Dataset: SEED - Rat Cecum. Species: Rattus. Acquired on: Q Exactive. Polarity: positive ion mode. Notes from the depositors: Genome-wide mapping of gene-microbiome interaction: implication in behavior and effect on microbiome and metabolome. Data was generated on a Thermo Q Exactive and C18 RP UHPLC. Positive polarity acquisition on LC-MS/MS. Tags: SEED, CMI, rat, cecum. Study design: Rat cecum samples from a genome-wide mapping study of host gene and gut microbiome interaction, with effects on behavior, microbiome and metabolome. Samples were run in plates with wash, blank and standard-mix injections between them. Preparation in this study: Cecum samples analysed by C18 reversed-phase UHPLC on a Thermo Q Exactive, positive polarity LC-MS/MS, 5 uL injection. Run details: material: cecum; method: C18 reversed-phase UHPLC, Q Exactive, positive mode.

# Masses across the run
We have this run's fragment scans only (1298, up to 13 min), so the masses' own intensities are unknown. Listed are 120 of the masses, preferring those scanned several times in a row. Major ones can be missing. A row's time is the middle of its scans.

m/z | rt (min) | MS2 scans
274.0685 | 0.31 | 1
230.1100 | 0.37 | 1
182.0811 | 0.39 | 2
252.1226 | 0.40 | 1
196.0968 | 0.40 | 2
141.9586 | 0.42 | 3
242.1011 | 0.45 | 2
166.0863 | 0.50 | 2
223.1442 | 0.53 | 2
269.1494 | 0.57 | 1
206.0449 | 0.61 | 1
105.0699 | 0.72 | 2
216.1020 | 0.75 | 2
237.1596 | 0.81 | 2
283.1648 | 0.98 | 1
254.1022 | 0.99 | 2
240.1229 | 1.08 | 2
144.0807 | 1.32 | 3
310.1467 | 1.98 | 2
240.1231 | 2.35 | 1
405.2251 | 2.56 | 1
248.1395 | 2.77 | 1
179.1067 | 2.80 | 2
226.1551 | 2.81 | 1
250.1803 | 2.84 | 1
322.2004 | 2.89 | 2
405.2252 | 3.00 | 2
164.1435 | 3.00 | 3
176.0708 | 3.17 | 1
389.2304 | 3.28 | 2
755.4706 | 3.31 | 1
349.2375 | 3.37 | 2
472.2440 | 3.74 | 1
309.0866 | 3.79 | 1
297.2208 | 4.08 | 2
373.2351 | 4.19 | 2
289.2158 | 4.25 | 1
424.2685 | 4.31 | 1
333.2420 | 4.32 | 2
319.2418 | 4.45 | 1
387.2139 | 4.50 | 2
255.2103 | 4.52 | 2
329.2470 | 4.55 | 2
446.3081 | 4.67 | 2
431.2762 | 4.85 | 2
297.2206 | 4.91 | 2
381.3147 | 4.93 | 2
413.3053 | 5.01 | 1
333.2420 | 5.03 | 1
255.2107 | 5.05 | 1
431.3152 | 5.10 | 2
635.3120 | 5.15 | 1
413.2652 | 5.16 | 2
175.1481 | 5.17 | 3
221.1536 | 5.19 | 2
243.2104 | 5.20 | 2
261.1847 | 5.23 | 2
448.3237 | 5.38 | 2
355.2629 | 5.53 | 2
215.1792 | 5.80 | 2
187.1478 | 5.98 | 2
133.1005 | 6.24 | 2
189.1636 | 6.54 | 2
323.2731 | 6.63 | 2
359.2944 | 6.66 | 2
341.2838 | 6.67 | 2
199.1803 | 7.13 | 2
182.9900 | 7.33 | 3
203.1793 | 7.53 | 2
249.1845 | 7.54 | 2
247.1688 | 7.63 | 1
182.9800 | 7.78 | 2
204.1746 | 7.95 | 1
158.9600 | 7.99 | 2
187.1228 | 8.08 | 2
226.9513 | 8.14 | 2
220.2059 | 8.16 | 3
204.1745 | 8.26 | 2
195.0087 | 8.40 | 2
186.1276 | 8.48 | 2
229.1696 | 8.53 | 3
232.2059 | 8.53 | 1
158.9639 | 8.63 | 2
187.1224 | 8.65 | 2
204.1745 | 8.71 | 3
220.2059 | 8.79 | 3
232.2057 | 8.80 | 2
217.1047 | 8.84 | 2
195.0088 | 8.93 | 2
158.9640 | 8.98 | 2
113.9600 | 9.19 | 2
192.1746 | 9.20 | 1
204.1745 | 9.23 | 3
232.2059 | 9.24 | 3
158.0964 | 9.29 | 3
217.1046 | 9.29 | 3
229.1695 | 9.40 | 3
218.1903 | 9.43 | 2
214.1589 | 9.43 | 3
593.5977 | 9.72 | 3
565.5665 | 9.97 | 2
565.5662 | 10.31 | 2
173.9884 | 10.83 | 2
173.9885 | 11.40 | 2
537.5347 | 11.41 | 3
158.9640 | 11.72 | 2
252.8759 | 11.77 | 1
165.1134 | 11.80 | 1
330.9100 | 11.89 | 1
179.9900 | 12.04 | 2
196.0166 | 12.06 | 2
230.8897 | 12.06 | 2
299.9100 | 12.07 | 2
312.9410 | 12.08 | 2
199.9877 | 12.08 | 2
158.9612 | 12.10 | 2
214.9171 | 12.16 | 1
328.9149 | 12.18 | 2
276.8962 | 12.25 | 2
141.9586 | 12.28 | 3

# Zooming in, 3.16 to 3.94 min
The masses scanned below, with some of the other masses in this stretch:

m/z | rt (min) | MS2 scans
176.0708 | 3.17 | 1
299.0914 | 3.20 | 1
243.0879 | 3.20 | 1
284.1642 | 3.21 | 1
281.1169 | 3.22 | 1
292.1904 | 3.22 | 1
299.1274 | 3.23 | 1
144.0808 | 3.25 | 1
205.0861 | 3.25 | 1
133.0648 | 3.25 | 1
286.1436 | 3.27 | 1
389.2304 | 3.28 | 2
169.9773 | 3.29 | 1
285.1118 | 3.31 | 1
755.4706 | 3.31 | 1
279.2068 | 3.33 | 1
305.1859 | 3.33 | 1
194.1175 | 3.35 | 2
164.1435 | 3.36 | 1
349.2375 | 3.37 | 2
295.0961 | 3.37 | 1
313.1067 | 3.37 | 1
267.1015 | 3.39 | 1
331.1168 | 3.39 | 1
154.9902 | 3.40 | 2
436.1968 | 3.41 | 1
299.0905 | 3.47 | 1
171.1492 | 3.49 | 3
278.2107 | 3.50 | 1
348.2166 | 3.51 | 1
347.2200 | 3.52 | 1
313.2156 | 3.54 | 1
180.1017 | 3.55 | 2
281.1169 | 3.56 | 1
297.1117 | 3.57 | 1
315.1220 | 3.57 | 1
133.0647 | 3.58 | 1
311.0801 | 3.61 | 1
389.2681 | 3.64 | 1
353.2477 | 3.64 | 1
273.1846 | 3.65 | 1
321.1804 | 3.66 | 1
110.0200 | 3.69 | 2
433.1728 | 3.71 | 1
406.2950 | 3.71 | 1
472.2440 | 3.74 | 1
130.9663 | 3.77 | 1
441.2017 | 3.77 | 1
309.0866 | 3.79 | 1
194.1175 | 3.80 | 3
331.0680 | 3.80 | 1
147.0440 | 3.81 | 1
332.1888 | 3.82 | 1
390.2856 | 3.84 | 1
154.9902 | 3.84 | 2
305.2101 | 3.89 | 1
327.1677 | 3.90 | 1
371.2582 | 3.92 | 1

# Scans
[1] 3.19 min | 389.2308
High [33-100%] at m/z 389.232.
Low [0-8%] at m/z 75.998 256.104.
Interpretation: Best ion formula, uncertain: C21H34NaO5+. A better scan would help confirm this.

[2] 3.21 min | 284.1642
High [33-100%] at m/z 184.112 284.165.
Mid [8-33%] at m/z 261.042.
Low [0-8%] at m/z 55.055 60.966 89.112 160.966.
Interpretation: Likely formula C18H21NO2 ([M+H]+, ion C18H22NO2+). A better scan would help confirm this.
Peak assignments:
  55.055: C4H7+
  184.112: C13H14N+ loss of C5H8O2
  284.165: precursor

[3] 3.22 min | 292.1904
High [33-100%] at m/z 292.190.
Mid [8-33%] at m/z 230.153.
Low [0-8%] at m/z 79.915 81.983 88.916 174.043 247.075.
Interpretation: Likely formula C17H25NO3 ([M+H]+, ion C17H26NO3+).
Peak assignments:
  230.153: C15H20NO+ loss of C2H6O2
  292.190: precursor

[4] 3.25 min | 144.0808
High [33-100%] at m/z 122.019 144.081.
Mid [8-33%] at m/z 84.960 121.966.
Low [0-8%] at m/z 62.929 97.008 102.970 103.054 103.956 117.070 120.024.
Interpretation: Composition C10H10N+; not identified further. Possibly formed in the source.

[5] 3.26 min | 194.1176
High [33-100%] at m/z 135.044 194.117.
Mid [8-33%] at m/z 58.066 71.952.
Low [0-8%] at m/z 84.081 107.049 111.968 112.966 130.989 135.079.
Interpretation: Likely formula C11H16NO2 ([M]+, ion C11H16NO2+).
Possible structures for C11H16NO2 [M]+ (probability):
  (4-carboxyphenyl)methyl-trimethylazanium, C[N+](C)(C)Cc1ccc(C(=O)O)cc1: 48%
  (3-carboxyphenyl)methyl-trimethylazanium, C[N+](C)(C)Cc1cccc(C(=O)O)c1: 3%
  other: 49%
Peak assignments:
  58.066: C3H8N+ loss of C8H8O2
  107.049: C7H7O+ loss of C4H9NO
  135.044: C8H7O2+ loss of C3H9N
  194.117: precursor

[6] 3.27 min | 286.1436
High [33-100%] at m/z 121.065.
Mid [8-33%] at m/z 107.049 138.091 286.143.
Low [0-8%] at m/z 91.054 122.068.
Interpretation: [M+H]+ of C17H19NO3, probably 3-(4-hydroxyphenyl)-N-[2-(4-hydroxyphenyl)ethyl]propanamide, O=C(CCc1ccc(O)cc1)NCCc1ccc(O)cc1.
Possible structures for C17H19NO3 [M+H]+ (probability):
  3-(4-hydroxyphenyl)-N-[2-(4-hydroxyphenyl)ethyl]propanamide, O=C(CCc1ccc(O)cc1)NCCc1ccc(O)cc1: 72%
  other: 28%
Peak assignments:
  107.049: C7H7O+ hydroxybenzyl
  121.065: C8H9O+ (*CCc1ccc(O)cc1)
  138.091: C8H12NO+ (*NCCc1ccc(O)cc1)
  286.143: precursor

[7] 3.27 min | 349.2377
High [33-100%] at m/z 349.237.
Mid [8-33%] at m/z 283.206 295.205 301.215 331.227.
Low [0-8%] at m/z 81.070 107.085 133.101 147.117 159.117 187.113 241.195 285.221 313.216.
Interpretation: [M+H]+ of C21H32O4; best candidate, uncertain: Alfadolone, CC12CC(=O)C3C(CCC4CC(O)CCC43C)C1CCC2C(=O)CO. Class: Steroids and steroid derivatives.
Possible structures for C21H32O4 [M+H]+ (probability):
  Alfadolone, CC12CC(=O)C3C(CCC4CC(O)CCC43C)C1CCC2C(=O)CO: 61%
  CC(=O)C1(O)CCC2C3CCC4CC(O)CCC4(C)C3C(=O)CC21C: 7%
  CC12CCCCC1CCC1C2C2CC3(C(O)O2)C(C(=O)CO)CCC13: 5%
  CC12CCC(O)CC1CCC1C2C(=O)CC2(C)C1CCC(=O)C2(C)O: 4%
  other: 23%
Peak assignments:
  81.070: C6H9+
  107.085: C8H11+
  133.101: C10H13+
  147.117: C11H15+
  159.117: C12H15+ loss of C9H18O4
  241.195: C18H25+ loss of C3H8O4
  283.206: C20H27O+
  285.221: C20H29O+ loss of CH2O2 + H2O
  295.205: C21H27O+ loss of 3 H2O
  301.215: C20H29O2+ loss of CH4O2
  313.216: C21H29O2+ loss of 2 H2O
  331.227: C21H31O3+ loss of H2O
  349.237: precursor

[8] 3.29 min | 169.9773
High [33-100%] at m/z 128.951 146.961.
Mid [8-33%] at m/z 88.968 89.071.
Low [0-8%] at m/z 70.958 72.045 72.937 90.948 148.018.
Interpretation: Likely inorganic or metal-containing ion.

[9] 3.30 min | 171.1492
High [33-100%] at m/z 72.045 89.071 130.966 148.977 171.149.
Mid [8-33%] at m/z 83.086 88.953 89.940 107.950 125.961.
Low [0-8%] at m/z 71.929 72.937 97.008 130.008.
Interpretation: Best ion formula, uncertain: C9H19N2O+. Much of the strong signal is not assigned to this ion.

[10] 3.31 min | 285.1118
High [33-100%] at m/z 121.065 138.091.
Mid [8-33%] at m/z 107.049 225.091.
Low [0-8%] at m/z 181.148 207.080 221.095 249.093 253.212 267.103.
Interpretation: Likely formula C17H16O4 ([M+H]+, ion C17H17O4+).
Peak assignments:
  107.049: C7H7O+ loss of C10H10O3
  121.065: C8H9O+ loss of C9H8O3
  225.091: C15H13O2+ loss of C2H4O2

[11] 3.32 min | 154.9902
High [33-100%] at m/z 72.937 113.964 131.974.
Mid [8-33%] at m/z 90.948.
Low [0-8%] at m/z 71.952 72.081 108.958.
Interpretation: Likely inorganic or metal-containing ion.

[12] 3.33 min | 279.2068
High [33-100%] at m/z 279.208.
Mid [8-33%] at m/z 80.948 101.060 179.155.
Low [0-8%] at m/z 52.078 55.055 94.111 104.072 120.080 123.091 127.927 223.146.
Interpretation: Best ion formula, uncertain: C16H27N2O2+. A better scan would help confirm this.
Peak assignments:
  55.055: C4H7+
  101.060: C5H9O2+ loss of C11H18N2
  120.080: C8H10N+ loss of C8H17NO2
  123.091: C7H11N2+ loss of C9H16O2
  179.155: C11H19N2+ loss of C5H8O2
  279.208: precursor

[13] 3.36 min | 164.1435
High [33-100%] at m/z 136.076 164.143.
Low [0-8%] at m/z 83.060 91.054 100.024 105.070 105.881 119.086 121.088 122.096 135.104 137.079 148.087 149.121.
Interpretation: Composition C11H18N+; not identified further.

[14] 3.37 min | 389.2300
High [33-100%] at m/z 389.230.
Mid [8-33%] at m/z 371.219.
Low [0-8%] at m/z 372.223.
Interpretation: [M+Na]+ of C21H34O5; best candidate, uncertain: Arbaprostil, CCCCCC(C)(O)C=CC1C(O)CC(=O)C1CC=CCCCC(=O)O.
Possible structures for C21H34O5 [M+Na]+ (probability):
  Arbaprostil, CCCCCC(C)(O)C=CC1C(O)CC(=O)C1CC=CCCCC(=O)O: 65%
  Prostaglandin E2 methyl ester, CCCCCC(O)C=CC1C(O)CC(=O)C1CC=CCCCC(=O)OC: 4%
  CCCCCC(O)C=CC1C(CCCCCCC(=O)O)=C(C=O)CC1O: 3%
  other: 28%
Peak assignments:
  371.219: C21H32NaO4+ loss of H2O
  389.230: precursor

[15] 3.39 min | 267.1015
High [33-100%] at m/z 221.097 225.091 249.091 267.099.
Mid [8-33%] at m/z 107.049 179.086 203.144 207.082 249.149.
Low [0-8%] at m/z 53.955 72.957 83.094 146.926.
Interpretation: Appears at about the same time as scan 10, and together they fit one molecule, C17H16O4, as [M+H]+ there and [M+H-H2O]+ here. From this scan alone: Precursor loses H2O to 249.091, C2H2O to 225.091, CH2O2 to 221.097. Formula candidates: C17H15O3+, score 0.95. Assuming C17H15O3+: assigned ions: 249.091 C17H13O2+, 225.091 C15H13O2+, 221.097 C16H13O+, 179.086 C14H11+, 107.049 C7H7O+.

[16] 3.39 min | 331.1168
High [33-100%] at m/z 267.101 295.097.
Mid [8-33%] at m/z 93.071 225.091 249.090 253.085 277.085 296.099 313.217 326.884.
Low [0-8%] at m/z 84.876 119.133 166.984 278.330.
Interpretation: Likely formula C18H18O6 ([M+H]+, ion C18H19O6+).
Possible structures for C18H18O6 [M+H]+ (probability):
  O=C(O)CCc1ccc(O)c(-c2cc(CCC(=O)O)ccc2O)c1: 26%
  O=C(O)CCc1ccc(Oc2cc(CCC(=O)O)ccc2O)cc1: 8%
  other: 66%
Peak assignments:
  93.071: C7H9+
  225.091: C15H13O2+ loss of C3H6O4
  249.090: C17H13O2+
  253.085: C16H13O3+ loss of C2H6O3
  267.101: C17H15O3+ loss of CH2O2 + H2O
  277.085: C18H13O3+ loss of 3 H2O
  295.097: C18H15O4+ loss of 2 H2O

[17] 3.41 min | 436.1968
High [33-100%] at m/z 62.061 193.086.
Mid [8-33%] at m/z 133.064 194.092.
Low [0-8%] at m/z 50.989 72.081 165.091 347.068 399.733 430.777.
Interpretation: Low-mass fragments fit 62.061 C2H8NO+.

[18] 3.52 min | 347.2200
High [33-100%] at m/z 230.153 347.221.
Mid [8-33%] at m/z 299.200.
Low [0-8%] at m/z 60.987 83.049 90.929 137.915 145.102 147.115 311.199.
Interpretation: Composition C21H31O4+; not identified further. A better scan would help confirm this.

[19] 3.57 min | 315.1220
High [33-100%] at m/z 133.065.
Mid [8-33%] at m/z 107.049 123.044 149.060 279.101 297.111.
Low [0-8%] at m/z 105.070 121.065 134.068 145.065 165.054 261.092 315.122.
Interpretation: Likely formula C18H18O5 ([M+H]+, ion C18H19O5+).
Possible structures for C18H18O5 [M+H]+ (probability):
  5-Hydroxyenterolactone, O=C1OCC(Cc2cccc(O)c2)C1Cc1cc(O)cc(O)c1: 26%
  4'-Hydroxyenterolactone, O=C1OCC(Cc2ccc(O)c(O)c2)C1Cc1cccc(O)c1: 10%
  4-Hydroxyenterolactone, O=C1OCC(Cc2cccc(O)c2)C1Cc1ccc(O)c(O)c1: 8%
  6'-Hydroxyenterolactone, O=C1OCC(Cc2cc(O)ccc2O)C1Cc1cccc(O)c1: 4%
  6-Hydroxyenterolactone, O=C1OCC(Cc2cccc(O)c2)C1Cc1cc(O)ccc1O: 4%
  other: 48%
Peak assignments:
  107.049: C7H7O+
  123.044: C7H7O2+ loss of C11H12O3
  133.065: C9H9O+ loss of C9H10O4
  149.060: C9H9O2+ loss of C9H10O3
  165.054: C9H9O3+ loss of C9H10O2
  261.092: C18H13O2+ loss of 3 H2O
  279.101: C18H15O3+ loss of 2 H2O
  297.111: C18H17O4+ loss of H2O
  315.122: precursor

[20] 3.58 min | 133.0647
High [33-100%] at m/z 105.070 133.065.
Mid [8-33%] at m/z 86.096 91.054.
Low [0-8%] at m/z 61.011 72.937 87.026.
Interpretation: Precursor loses CO to 105.070, C2H2O to 91.054. Low-mass fragments fit 105.070 C8H9+, 91.054 C7H7+, 86.096 C5H12N+.

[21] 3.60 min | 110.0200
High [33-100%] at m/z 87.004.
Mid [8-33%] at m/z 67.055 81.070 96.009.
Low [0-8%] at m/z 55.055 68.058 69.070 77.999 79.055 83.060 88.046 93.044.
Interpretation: Likely inorganic or metal-containing ion. A better scan would help confirm this.

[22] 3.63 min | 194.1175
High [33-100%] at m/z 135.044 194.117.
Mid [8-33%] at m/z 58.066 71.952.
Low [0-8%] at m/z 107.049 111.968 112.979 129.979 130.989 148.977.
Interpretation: Likely formula C11H16NO2 ([M]+, ion C11H16NO2+).
Possible structures for C11H16NO2 [M]+ (probability):
  (4-carboxyphenyl)methyl-trimethylazanium, C[N+](C)(C)Cc1ccc(C(=O)O)cc1: 48%
  (3-carboxyphenyl)methyl-trimethylazanium, C[N+](C)(C)Cc1cccc(C(=O)O)c1: 3%
  other: 49%
Peak assignments:
  58.066: C3H8N+ loss of C8H8O2
  107.049: C7H7O+ loss of C4H9NO
  135.044: C8H7O2+ loss of C3H9N
  194.117: precursor

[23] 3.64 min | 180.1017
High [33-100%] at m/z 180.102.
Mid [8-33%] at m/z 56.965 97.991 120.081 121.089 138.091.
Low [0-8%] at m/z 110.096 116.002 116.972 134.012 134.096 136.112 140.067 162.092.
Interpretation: Composition C10H14NO2+; not identified further.

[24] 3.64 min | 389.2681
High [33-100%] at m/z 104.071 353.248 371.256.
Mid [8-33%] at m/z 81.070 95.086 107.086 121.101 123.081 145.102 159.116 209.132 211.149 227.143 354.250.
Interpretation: Best ion formula, uncertain: C24H37O4+.
Peak assignments:
  81.070: C6H9+
  95.086: C7H11+
  107.086: C8H11+
  121.101: C9H13+
  123.081: C8H11O+
  145.102: C11H13+
  159.116: C12H15+
  209.132: C16H17+
  211.149: C16H19+ loss of C8H18O4
  227.143: C16H19O+ loss of C8H18O3
  353.248: C24H33O2+ loss of 2 H2O

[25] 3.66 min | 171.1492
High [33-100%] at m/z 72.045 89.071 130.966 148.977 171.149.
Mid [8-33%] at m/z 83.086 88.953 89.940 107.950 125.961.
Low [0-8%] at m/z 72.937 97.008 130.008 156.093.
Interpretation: Best ion formula, uncertain: C9H19N2O+.

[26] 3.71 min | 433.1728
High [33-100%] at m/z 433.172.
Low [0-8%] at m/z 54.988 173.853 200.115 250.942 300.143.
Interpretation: Best ion formula, uncertain: C23H26N2NaO5+.

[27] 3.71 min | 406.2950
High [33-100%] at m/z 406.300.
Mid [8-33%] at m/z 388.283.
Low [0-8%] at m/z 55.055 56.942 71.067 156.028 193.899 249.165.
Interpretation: Formula candidates: C24H40NO4+, score 0.93. The first would be C24H39NO4 as [M+H]+. Assuming C24H40NO4+: fragment formulas: 388.283 C24H38NO3+, 156.028 C6H6NO4+, 55.055 C4H7+.

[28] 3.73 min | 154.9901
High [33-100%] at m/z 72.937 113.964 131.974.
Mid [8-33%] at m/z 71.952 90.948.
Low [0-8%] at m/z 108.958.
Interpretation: Likely inorganic or metal-containing ion.

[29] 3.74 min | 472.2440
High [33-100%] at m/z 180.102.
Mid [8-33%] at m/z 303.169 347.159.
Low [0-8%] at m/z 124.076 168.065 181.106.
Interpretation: Formula candidates: C25H34N3O6+, score 0.52. The first would be C25H33N3O6 as [M+H]+. Assuming C25H34N3O6+: fragment formulas: 347.159 C18H23N2O5+, 303.169 C17H23N2O3+, 180.102 C10H14NO2+, 124.076 C7H10NO+.

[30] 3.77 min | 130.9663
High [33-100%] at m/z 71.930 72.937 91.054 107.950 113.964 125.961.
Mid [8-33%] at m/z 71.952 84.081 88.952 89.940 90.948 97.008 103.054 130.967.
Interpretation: Likely inorganic or metal-containing ion.

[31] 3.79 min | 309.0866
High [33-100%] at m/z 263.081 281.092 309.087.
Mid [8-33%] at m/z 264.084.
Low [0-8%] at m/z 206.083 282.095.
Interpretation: [M+H]+ of C17H12N2O4, probably Flazin, O=C(O)c1cc2c([nH]c3ccccc32)c(-c2ccc(CO)o2)n1.
Possible structures for C17H12N2O4 [M+H]+ (probability):
  Flazin, O=C(O)c1cc2c([nH]c3ccccc32)c(-c2ccc(CO)o2)n1: 75%
  other: 25%
Peak assignments:
  263.081: C16H11N2O2+ loss of CH2O2
  281.092: C16H13N2O3+ loss of CO
  309.087: precursor

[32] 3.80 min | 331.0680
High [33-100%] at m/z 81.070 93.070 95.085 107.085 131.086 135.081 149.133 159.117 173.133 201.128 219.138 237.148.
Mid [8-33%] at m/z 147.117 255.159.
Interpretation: Elutes with scan 31, and the two masses fit one molecule, C17H12N2O4, as [M+H]+ there and [M+Na]+ here. The ion is then C17H12N2NaO4+.

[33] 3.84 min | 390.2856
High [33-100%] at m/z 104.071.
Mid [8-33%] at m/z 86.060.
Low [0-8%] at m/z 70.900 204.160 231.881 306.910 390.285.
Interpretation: Low-mass fragments fit 104.071 C4H10NO2+, 86.060 C4H8NO+. Formula candidates: C20H40NO6+, score 0.40.

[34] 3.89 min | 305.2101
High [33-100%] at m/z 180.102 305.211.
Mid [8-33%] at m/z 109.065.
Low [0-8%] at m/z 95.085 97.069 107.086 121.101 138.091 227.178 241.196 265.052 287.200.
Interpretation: Composition C19H29O3+; not identified further. A better scan would help confirm this.

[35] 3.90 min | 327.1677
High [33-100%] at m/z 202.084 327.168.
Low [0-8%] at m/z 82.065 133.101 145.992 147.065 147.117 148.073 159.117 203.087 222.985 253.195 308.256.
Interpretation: Likely formula C17H24N2O3 ([M+Na]+, ion C17H24N2NaO3+). A better scan would help confirm this.
Peak assignments:
  202.084: C10H13NNaO2+ loss of C7H11NO
  327.168: precursor

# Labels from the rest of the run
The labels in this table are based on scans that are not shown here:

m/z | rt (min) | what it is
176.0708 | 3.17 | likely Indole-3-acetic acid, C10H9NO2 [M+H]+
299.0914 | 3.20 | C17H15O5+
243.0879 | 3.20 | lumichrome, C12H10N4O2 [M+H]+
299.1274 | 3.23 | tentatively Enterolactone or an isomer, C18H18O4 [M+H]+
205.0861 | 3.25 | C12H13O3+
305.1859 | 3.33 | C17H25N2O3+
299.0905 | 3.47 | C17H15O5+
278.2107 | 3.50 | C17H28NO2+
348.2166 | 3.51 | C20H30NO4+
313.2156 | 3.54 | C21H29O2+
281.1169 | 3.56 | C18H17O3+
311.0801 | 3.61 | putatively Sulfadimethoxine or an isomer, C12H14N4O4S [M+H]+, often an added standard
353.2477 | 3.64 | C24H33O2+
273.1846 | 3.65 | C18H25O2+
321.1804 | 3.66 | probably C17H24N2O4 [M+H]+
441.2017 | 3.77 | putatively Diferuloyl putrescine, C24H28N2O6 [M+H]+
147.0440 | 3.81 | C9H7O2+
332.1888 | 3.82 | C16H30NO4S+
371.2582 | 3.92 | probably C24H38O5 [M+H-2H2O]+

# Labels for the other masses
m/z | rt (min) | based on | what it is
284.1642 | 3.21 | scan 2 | probably C18H21NO2 [M+H]+
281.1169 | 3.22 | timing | probably [M+H-H2O]+ of the molecule that gives 299.1274 (tentatively Enterolactone or an isomer)
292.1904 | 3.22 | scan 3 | probably C17H25NO3 [M+H]+
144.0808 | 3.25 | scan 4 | probably C10H10N+
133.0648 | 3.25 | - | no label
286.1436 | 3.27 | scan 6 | likely 3-(4-hydroxyphenyl)-N-[2-(4-hydroxyphenyl)ethyl]propanamide, C17H19NO3 [M+H]+
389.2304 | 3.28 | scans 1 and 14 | tentatively Arbaprostil, C21H34O5 [M+Na]+
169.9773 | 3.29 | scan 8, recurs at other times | probably an inorganic or metal-containing ion (perhaps background, or a peak's tail)
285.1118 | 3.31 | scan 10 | probably C17H16O4 [M+H]+
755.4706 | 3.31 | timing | probably [2M+Na]+ of the molecule that gives 389.2304 (tentatively Arbaprostil)
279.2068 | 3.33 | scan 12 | tentatively C16H27N2O2+
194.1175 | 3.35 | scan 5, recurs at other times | probably C11H16NO2 [M]+ (perhaps background, or a peak's tail)
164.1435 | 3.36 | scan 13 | probably C11H18N+
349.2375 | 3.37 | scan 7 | tentatively Alfadolone, C21H32O4 [M+H]+
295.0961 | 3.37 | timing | probably [M+H-2H2O]+ of the molecule that gives 331.1168 (C18H18O6)
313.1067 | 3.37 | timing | probably [M+H-H2O]+ of the molecule that gives 331.1168 (C18H18O6)
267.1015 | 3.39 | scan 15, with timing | probably [M+H-H2O]+ of the molecule that gives 285.1118 (C17H16O4)
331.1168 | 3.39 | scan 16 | probably C18H18O6 [M+H]+
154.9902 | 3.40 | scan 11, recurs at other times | probably an inorganic or metal-containing ion (perhaps background, or a peak's tail)
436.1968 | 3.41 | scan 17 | no label
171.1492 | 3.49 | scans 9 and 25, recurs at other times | tentatively C9H19N2O+ (the spectrum may be mixed) (perhaps background, or a peak's tail)
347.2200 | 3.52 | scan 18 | probably C21H31O4+
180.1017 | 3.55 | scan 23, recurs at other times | probably C10H14NO2+ (perhaps background, or a peak's tail)
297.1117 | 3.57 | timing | probably [M+H-H2O]+ of the molecule that gives 315.1220 (C18H18O5)
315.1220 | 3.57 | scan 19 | probably C18H18O5 [M+H]+
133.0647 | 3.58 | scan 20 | no label
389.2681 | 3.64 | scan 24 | tentatively C24H37O4+
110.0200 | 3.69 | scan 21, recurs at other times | probably an inorganic or metal-containing ion (perhaps background, or a peak's tail)
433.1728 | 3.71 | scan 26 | tentatively C23H26N2NaO5+
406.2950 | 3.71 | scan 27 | no label
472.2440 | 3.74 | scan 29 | no label
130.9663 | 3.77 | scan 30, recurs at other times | probably an inorganic or metal-containing ion (perhaps background, or a peak's tail)
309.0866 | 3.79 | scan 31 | likely Flazin, C17H12N2O4 [M+H]+
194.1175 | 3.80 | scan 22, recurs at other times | probably C11H16NO2 [M]+ (perhaps background, or a peak's tail)
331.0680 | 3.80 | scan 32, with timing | probably [M+Na]+ of the molecule that gives 309.0866 (likely Flazin)
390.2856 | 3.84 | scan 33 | no label
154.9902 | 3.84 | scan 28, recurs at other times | probably an inorganic or metal-containing ion (perhaps background, or a peak's tail)
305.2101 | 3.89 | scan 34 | probably C19H29O3+
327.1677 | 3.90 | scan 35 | probably C17H24N2O3 [M+Na]+

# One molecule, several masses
- At 3.23 min, 2 masses probably come from one molecule, tentatively Enterolactone or an isomer (C18H18O4): 299.1274 [M+H]+ and 281.1169 [M+H-H2O]+.
- At 3.28 min, 2 masses probably come from one molecule, tentatively Arbaprostil (C21H34O5): 389.2304 [M+Na]+ and 755.4706 [2M+Na]+.
- At 3.31 min, 2 masses probably come from one molecule, C17H16O4: 285.1118 [M+H]+ and 267.1015 [M+H-H2O]+.
- At 3.39 min, 3 masses probably come from one molecule, C18H18O6: 331.1168 [M+H]+, 313.1067 [M+H-H2O]+ and 295.0961 [M+H-2H2O]+.
- At 3.57 min, 2 masses probably come from one molecule, C18H18O5: 315.1220 [M+H]+ and 297.1117 [M+H-H2O]+.
- At 3.79 min, 2 masses probably come from one molecule, likely Flazin (C17H12N2O4): 309.0866 [M+H]+ and 331.0680 [M+Na]+.